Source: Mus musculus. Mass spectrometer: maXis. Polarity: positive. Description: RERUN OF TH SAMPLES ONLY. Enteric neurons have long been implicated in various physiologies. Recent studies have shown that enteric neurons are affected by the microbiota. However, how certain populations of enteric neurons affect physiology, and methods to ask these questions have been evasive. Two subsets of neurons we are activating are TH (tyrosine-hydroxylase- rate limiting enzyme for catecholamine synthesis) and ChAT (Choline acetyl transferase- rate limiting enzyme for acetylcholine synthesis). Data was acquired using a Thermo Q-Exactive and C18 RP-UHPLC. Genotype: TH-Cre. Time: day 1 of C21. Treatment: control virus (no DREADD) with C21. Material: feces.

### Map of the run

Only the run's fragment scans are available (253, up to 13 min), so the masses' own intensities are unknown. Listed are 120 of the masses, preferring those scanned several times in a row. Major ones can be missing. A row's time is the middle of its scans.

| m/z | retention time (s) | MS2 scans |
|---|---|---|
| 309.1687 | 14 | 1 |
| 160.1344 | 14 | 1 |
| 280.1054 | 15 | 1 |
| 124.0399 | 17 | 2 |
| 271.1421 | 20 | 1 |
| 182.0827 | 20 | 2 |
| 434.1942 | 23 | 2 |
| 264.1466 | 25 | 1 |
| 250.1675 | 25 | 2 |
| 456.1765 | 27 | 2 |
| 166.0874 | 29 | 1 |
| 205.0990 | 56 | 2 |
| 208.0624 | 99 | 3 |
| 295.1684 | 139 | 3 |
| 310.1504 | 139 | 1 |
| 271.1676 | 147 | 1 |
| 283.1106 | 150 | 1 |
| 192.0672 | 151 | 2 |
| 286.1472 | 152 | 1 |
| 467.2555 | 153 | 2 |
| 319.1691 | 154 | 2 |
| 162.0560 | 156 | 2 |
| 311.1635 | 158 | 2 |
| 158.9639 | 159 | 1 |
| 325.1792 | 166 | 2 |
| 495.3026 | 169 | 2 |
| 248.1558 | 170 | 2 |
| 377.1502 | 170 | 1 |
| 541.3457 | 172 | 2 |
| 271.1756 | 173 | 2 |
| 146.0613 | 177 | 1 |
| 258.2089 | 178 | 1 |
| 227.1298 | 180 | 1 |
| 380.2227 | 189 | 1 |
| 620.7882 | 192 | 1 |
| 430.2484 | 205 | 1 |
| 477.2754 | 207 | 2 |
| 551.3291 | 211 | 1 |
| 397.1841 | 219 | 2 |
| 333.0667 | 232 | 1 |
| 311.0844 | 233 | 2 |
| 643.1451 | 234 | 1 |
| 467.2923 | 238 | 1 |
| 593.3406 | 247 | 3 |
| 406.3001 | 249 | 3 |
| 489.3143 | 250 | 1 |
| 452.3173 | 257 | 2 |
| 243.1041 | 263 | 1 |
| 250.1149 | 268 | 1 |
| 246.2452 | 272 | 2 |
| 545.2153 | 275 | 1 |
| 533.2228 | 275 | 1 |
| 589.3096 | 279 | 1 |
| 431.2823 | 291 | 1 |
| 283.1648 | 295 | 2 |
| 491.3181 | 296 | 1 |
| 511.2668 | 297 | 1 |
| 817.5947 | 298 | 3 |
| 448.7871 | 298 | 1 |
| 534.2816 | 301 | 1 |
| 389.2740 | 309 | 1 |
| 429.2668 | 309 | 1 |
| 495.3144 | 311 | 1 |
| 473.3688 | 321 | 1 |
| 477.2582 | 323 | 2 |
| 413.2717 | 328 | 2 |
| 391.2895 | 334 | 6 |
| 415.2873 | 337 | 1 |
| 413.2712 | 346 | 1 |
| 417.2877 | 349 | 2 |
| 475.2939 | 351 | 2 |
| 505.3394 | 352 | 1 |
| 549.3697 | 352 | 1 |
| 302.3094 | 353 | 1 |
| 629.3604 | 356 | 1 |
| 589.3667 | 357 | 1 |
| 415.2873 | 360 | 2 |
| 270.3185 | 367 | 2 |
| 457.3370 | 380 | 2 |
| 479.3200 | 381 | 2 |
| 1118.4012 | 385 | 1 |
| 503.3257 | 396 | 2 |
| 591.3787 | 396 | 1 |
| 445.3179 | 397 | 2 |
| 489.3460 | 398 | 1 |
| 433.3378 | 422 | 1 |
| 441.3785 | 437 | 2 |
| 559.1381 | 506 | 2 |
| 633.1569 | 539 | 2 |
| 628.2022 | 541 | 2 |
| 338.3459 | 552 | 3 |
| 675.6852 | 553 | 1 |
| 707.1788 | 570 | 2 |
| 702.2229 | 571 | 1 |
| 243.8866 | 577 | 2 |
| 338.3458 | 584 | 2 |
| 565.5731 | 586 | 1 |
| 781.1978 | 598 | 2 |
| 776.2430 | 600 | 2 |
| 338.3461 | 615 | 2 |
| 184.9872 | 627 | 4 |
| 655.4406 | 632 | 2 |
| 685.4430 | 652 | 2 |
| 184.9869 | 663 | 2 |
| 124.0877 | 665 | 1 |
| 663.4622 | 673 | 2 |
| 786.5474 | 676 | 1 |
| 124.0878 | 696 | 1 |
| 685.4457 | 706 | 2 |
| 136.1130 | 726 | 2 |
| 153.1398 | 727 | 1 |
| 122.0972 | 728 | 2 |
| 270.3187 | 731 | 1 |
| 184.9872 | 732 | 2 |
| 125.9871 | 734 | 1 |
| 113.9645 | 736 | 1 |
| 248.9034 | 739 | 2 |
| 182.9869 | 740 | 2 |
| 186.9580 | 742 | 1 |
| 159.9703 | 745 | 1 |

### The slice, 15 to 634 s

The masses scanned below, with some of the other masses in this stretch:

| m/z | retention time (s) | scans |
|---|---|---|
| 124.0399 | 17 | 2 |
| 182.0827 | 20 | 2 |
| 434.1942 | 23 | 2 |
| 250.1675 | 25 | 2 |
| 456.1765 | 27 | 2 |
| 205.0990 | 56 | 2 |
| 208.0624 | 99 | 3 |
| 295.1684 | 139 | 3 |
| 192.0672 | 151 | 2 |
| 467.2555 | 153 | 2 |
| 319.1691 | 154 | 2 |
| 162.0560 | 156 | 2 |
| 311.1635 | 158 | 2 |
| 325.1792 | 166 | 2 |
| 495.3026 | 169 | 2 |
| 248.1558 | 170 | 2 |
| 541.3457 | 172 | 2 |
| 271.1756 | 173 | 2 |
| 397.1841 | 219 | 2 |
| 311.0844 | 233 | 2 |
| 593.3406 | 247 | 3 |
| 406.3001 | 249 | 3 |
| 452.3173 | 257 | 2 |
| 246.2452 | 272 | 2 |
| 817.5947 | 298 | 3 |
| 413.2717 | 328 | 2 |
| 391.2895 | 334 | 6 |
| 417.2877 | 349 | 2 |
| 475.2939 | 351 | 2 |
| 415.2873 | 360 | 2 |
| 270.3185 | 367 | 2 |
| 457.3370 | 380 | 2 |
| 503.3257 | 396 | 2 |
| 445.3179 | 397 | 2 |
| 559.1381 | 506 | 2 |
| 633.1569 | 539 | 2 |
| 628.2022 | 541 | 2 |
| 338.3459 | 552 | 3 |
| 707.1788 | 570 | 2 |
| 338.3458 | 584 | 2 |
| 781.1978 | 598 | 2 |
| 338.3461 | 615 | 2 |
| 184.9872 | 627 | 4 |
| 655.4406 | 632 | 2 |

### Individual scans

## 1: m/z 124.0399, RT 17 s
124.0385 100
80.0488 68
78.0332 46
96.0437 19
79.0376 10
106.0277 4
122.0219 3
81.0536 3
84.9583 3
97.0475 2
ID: Likely nicotinic acid, O=C(O)c1cccnc1 (C6H5NO2, [M+H]+). (p = 0.89). Class: Pyridines and derivatives.
Candidates for C6H5NO2 [M+H]+, with the chance of each: nicotinic acid, O=C(O)c1cccnc1 89%; not listed 11%
Peak formulas, by exact mass: 124.0385 = C6H6NO2+ precursor; 106.0277 = C6H4NO+ (loss of H2O); 96.0437 = C5H6NO+ (loss of CO); 80.0488 = C5H6N+ (loss of CO2); 78.0332 = C5H4N+ (loss of CH2O2)

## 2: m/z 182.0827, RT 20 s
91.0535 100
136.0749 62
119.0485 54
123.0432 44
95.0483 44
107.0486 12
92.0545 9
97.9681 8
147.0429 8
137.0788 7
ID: Likely Tyrosine, NC(Cc1ccc(O)cc1)C(=O)O (C9H11NO3, [M+H]+). (p = 0.88). Class: Carboxylic acids and derivatives.
Candidates for C9H11NO3 [M+H]+, with the chance of each: Tyrosine, NC(Cc1ccc(O)cc1)C(=O)O 88%; not listed 12%
Peak formulas, by exact mass: 147.0429 = C9H7O2+ (loss of H2O + NH3); 136.0749 = C8H10NO+ tyrosine immonium; 123.0432 = C7H7O2+ (loss of C2H5NO); 119.0485 = C8H7O+ (loss of CH5NO2); 107.0486 = C7H7O+ hydroxybenzyl; 95.0483 = C6H7O+ from *c1ccc(O)cc1; 91.0535 = C7H7+ benzyl/tropylium

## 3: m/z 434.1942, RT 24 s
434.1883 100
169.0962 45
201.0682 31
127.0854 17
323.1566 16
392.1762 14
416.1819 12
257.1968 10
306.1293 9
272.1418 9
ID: Ion C17H32N5O4S2+, likely [M+H]+ of C17H31N5O4S2; structure open. (p = 0.85). Class: Carboxylic acids and derivatives.
Peak formulas, by exact mass: 434.1883 = C17H32N5O4S2+ precursor; 392.1762 = C15H30N5O3S2+ (loss of C2H2O); 323.1566 = C12H27N4O2S2+; 306.1293 = C12H24N3O2S2+; 272.1418 = C12H22N3O2S+; 257.1968 = C12H25N4O2+; 169.0962 = C8H13N2O2+; 127.0854 = C6H11N2O+

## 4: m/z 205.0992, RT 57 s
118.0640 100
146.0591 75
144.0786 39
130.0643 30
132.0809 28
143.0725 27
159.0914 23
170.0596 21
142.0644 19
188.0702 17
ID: Likely Tryptophan, NC(Cc1c[nH]c2ccccc12)C(=O)O (C11H12N2O2, [M+H]+). (p = 0.72).
Candidates for C11H12N2O2 [M+H]+, with the chance of each: Tryptophan, NC(Cc1c[nH]c2ccccc12)C(=O)O 72%; not listed 28%
Peak formulas, by exact mass: 188.0702 = C11H10NO2+ (loss of NH3); 170.0596 = C11H8NO+ (loss of H2O + NH3); 159.0914 = C10H11N2+ tryptophan immonium; 146.0591 = C9H8NO+ (loss of C2H5NO); 144.0786 = C10H10N+ (loss of CH3NO2); 142.0644 = C10H8N+ (loss of CH5NO2); 132.0809 = C9H10N+ from *Cc1c[nH]c2ccccc12; 130.0643 = C9H8N+ indolylmethyl (quinolinium); 118.0640 = C8H8N+ from *c1c[nH]c2ccccc12

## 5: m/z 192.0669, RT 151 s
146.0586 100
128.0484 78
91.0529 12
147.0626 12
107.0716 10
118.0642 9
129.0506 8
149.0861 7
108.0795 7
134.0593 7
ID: Likely (2-oxo-2,3-dihydro-1H-indol-3-yl)acetic acid, O=C(O)CC1C(O)=Nc2ccccc21 (C10H9NO3, [M+H]+). This scan alone may not settle the call. (p = 0.73).
Candidates for C10H9NO3 [M+H]+, with the chance of each: (2-oxo-2,3-dihydro-1H-indol-3-yl)acetic acid, O=C(O)CC1C(O)=Nc2ccccc21 73%; not listed 27%
Peak formulas, by exact mass: 146.0586 = C9H8NO+ (loss of CH2O2); 134.0593 = C8H8NO+ from *C1C(O)=Nc2ccccc21; 128.0484 = C9H6N+ (loss of CH2O2 + H2O); 118.0642 = C8H8N+ (loss of C2H2O3); 108.0795 = C7H10N+ (loss of C3O3); 91.0529 = C7H7+ benzyl/tropylium

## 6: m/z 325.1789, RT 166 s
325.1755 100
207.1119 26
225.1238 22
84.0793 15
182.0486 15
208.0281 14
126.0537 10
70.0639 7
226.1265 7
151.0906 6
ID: Ion formula probably C16H25N2O5+. This scan alone may not settle the call. (p = 0.70).
Peak formulas, by exact mass: 325.1755 = C16H25N2O5+ precursor; 225.1238 = C11H17N2O3+; 207.1119 = C11H15N2O2+; 126.0537 = C6H8NO2+; 84.0793 = C5H10N+; 70.0639 = C4H8N+

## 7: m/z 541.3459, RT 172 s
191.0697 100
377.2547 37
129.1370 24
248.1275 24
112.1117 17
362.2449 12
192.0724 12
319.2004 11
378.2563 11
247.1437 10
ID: Ion C30H45N4O5+, likely [M+H]+ of C30H44N4O5; structure open. (p = 0.88).
Peak formulas, by exact mass: 248.1275 = C14H18NO3+; 247.1437 = C14H19N2O2+; 191.0697 = C11H11O3+; 129.1370 = C7H17N2+; 112.1117 = C7H14N+

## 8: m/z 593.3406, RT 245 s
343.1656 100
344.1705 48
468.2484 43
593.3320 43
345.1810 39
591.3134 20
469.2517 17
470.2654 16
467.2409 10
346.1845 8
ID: Ion C33H45N4O6+, likely [M+H]+ of C33H44N4O6; structure open. (p = 0.88).
Candidates for C33H44N4O6 [M+H]+, with the chance of each: CCC1=C(C)C(=O)NC1CC1=NC(=Cc2[nH]c(CC3NC(=O)C(CC)C3C)c(C)c2CCC(=O)O)C(CCC(=O)O)=C1C (in silico) 12%; CCC=C(C)C(Cc1[nH]c(C=C2N=C(CC3NC(=O)C(C)=C3CC)C(C)=C2CCC(=O)O)c(CCC(=O)O)c1C)NC=O 4%; not listed 84%
Peak formulas, by exact mass: 593.3320 = C33H45N4O6+ precursor; 467.2409 = C28H35O6+

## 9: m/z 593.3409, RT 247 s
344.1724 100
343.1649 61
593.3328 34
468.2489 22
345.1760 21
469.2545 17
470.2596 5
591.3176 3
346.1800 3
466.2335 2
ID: Ion C33H45N4O6+, likely [M+H]+ of C33H44N4O6; structure open. (p = 0.73). Class: Tetrapyrroles and derivatives.
Candidates for C33H44N4O6 [M+H]+, with the chance of each: CCC1=C(C)C(Cc2[nH]c(C=C3N=C(CC4NC(=O)C(C)C4CC)C(C)=C3CCC(=O)O)c(CCC(=O)O)c2C)NC1=O (in silico) 16%; not listed 84%
Peak formulas, by exact mass: 593.3328 = C33H45N4O6+ precursor; 469.2545 = C28H37O6+; 344.1724 = C22H22N3O+

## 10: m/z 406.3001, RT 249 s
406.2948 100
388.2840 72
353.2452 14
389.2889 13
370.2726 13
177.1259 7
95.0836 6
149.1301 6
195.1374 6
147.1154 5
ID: Ion C24H40NO4+, likely [M+H]+ of C24H39NO4; structure open. (p = 0.76).
Candidates for C24H39NO4 [M+H]+, with the chance of each: CC(CCC(=O)O)C1CCC2C3C(=NO)CC4CC(O)CCC4(C)C3CCC12C 13%; CC(CCC(=O)O)C1CCC2C3NC(=O)CC4CC(O)CCC4(C)C3CCC12C 10%; CC(CCC(=O)O)C1CCC2C3CCC4CC(O)CCC4(C)C3CC(=O)NC12C 6%; CC(CCC(=O)O)C1CCC2C3C(N)C(=O)C4CC(O)CCC4(C)C3CCC12C (in silico) 6%; CC(CCC(=O)O)C1CCC2C1(C)CCC1C3(C)CCC(O)CC3CC(=O)C12N 4%; not listed 61%
Peak formulas, by exact mass: 406.2948 = C24H40NO4+ precursor; 388.2840 = C24H38NO3+ (loss of H2O); 370.2726 = C24H36NO2+ (loss of 2 H2O); 353.2452 = C24H33O2+ (loss of 2 H2O + NH3); 195.1374 = C12H19O2+; 177.1259 = C12H17O+; 149.1301 = C11H17+; 147.1154 = C11H15+; 95.0836 = C7H11+

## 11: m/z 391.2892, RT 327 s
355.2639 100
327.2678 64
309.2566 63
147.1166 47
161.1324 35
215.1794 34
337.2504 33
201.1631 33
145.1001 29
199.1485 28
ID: Ion C24H39O4+, likely [M+H]+ of C24H38O4; structure open. (p = 0.84). Class: Steroids and steroid derivatives.
Peak formulas, by exact mass: 355.2639 = C24H35O2+ (loss of 2 H2O); 337.2504 = C24H33O+ (loss of 3 H2O); 327.2678 = C23H35O+ (loss of CH2O2 + H2O); 309.2566 = C23H33+; 215.1794 = C16H23+; 201.1631 = C15H21+; 199.1485 = C15H19+; 161.1324 = C12H17+; 147.1166 = C11H15+; 145.1001 = C11H13+

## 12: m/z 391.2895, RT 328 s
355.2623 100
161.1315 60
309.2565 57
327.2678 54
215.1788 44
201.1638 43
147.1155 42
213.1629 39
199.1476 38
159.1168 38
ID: Ion C24H39O4+, likely [M+H]+ of C24H38O4; structure open. (p = 0.83). Class: Steroids and steroid derivatives.
Peak formulas, by exact mass: 355.2623 = C24H35O2+ (loss of 2 H2O); 327.2678 = C23H35O+ (loss of CH2O2 + H2O); 309.2565 = C23H33+; 215.1788 = C16H23+; 213.1629 = C16H21+; 201.1638 = C15H21+; 199.1476 = C15H19+; 161.1315 = C12H17+; 159.1168 = C12H15+; 147.1155 = C11H15+

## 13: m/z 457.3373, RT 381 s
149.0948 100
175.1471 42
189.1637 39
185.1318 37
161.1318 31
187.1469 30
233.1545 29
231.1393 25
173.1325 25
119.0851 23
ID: Ion C29H45O4+, likely [M+H]+ of C29H44O4; structure open. (p = 0.84).
Candidates for C29H44O4 [M+H]+, with the chance of each: 30-Norhederagenin, C=C1CCC2(C(=O)O)CCC3(C)C(=CCC4C5(C)CCC(O)C(C)(CO)C5CCC43C)C2C1 11%; CC(C)=CCCC1=C2C(CC3(C)C2CC(O)C2C4(C)CCC(O)C(C)C4CCC23C)OC1=O 4%; not listed 85%
Peak formulas, by exact mass: 233.1545 = C15H21O2+; 231.1393 = C15H19O2+; 189.1637 = C14H21+; 187.1469 = C14H19+; 185.1318 = C14H17+; 175.1471 = C13H19+; 173.1325 = C13H17+; 161.1318 = C12H17+; 149.0948 = C10H13O+; 119.0851 = C9H11+

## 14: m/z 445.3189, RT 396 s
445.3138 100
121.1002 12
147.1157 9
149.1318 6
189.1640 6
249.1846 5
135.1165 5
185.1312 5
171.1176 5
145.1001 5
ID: Ion formula probably C30H41N2O+. (p = 0.72).
Peak formulas, by exact mass: 445.3138 = C30H41N2O+ precursor; 189.1640 = C14H21+; 185.1312 = C14H17+; 171.1176 = C13H15+; 149.1318 = C11H17+; 147.1157 = C11H15+; 145.1001 = C11H13+; 135.1165 = C10H15+; 121.1002 = C9H13+

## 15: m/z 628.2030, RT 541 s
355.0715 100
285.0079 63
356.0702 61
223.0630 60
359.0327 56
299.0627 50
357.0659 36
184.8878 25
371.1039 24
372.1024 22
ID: Reads as siloxane background ion. (p = 0.95)

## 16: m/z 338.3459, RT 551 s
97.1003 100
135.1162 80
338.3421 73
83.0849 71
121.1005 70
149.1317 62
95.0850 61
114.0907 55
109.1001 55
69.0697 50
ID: A weak lead: FA 22:1 amide, C22H43NO, [M+H]+. (p = 0.50).
Peak formulas, by exact mass: 338.3421 = C22H44NO+ precursor; 149.1317 = C11H17+; 135.1162 = C10H15+; 121.1005 = C9H13+; 114.0907 = C6H12NO+; 109.1001 = C8H13+; 97.1003 = C7H13+; 95.0850 = C7H11+; 83.0849 = C6H11+; 69.0697 = C5H9+

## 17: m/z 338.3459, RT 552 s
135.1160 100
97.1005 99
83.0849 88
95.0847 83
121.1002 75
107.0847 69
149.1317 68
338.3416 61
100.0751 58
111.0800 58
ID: Ion C22H44NO+, likely [M+H]+ of C22H43NO; structure open. (p = 0.96). Class: Fatty Acyls.
Peak formulas, by exact mass: 338.3416 = C22H44NO+ precursor; 149.1317 = C11H17+; 135.1160 = C10H15+; 121.1002 = C9H13+; 111.0800 = C7H11O+; 107.0847 = C8H11+; 100.0751 = C5H10NO+; 97.1005 = C7H13+; 95.0847 = C7H11+; 83.0849 = C6H11+

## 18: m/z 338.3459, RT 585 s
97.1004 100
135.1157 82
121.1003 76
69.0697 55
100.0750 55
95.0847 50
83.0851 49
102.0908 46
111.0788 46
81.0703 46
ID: Ion C22H44NO+, likely [M+H]+ of C22H43NO; structure open. (p = 0.96). Class: Fatty Acyls.
Peak formulas, by exact mass: 135.1157 = C10H15+; 121.1003 = C9H13+; 111.0788 = C7H11O+; 102.0908 = C5H12NO+; 100.0750 = C5H10NO+; 97.1004 = C7H13+; 95.0847 = C7H11+; 83.0851 = C6H11+; 81.0703 = C6H9+; 69.0697 = C5H9+

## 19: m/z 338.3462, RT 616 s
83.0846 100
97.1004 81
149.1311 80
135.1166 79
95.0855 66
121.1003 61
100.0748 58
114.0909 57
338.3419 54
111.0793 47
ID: Ion C22H44NO+, likely [M+H]+ of C22H43NO; structure open. (p = 0.96).
Peak formulas, by exact mass: 338.3419 = C22H44NO+ precursor; 149.1311 = C11H17+; 135.1166 = C10H15+; 121.1003 = C9H13+; 114.0909 = C6H12NO+; 111.0793 = C7H11O+; 100.0748 = C5H10NO+; 97.1004 = C7H13+; 95.0855 = C7H11+; 83.0846 = C6H11+

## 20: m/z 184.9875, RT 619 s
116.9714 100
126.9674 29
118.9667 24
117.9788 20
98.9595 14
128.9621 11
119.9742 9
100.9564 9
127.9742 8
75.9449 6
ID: Reads as inorganic or metal-containing ion. (p = 0.80)

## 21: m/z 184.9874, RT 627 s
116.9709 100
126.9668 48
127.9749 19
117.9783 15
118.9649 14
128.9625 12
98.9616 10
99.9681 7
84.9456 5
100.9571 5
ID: Reads as inorganic or metal-containing ion. (p = 0.80)

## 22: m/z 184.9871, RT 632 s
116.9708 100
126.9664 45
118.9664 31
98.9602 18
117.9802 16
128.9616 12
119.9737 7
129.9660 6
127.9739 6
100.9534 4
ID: Reads as inorganic or metal-containing ion. (p = 0.80)

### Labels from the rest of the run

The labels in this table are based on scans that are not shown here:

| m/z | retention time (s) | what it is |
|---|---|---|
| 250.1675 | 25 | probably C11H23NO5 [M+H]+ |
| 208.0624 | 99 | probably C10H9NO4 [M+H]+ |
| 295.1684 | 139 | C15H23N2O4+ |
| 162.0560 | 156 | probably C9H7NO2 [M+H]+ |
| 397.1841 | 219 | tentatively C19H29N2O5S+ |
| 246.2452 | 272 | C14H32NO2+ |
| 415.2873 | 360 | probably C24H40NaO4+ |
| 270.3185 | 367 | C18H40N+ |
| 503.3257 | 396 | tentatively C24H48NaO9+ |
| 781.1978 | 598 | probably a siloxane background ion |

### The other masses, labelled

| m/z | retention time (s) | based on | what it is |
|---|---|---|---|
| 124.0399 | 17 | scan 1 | likely nicotinic acid, C6H5NO2 [M+H]+ |
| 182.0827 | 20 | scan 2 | likely Tyrosine, C9H11NO3 [M+H]+ |
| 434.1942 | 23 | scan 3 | probably C17H31N5O4S2 [M+H]+ |
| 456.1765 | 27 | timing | probably [M+Na]+ of the molecule that gives 434.1942 (C17H31N5O4S2) |
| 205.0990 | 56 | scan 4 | likely Tryptophan, C11H12N2O2 [M+H]+ |
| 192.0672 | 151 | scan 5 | likely (2-oxo-2,3-dihydro-1H-indol-3-yl)acetic acid, C10H9NO3 [M+H]+ |
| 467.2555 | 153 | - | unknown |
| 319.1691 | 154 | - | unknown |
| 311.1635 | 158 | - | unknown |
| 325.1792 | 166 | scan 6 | tentatively C16H25N2O5+ |
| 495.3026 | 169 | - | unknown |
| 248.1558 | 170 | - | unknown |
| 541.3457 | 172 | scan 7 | probably C30H44N4O5 [M+H]+ |
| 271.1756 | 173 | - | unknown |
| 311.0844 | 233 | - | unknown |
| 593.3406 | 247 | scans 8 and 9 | probably C33H44N4O6 [M+H]+ |
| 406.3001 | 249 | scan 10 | probably C24H39NO4 [M+H]+ |
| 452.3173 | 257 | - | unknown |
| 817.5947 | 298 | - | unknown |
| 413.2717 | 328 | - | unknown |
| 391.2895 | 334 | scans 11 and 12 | probably C24H38O4 [M+H]+ |
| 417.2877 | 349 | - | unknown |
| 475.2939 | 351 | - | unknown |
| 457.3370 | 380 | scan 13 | probably C29H44O4 [M+H]+ |
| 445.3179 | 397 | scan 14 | tentatively C30H41N2O+ |
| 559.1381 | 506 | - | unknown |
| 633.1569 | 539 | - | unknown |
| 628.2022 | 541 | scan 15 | probably a siloxane background ion |
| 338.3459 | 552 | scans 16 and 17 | tentatively FA 22:1 amide, C22H43NO [M+H]+, usually a lab contaminant |
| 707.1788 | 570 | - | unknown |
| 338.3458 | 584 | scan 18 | probably C22H43NO [M+H]+ |
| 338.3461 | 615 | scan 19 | probably C22H43NO [M+H]+ |
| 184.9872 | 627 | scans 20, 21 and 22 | probably an inorganic or metal-containing ion |
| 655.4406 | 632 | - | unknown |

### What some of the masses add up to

- At 23 s, 2 masses probably come from one molecule, C17H31N5O4S2: 434.1942 [M+H]+ and 456.1765 [M+Na]+.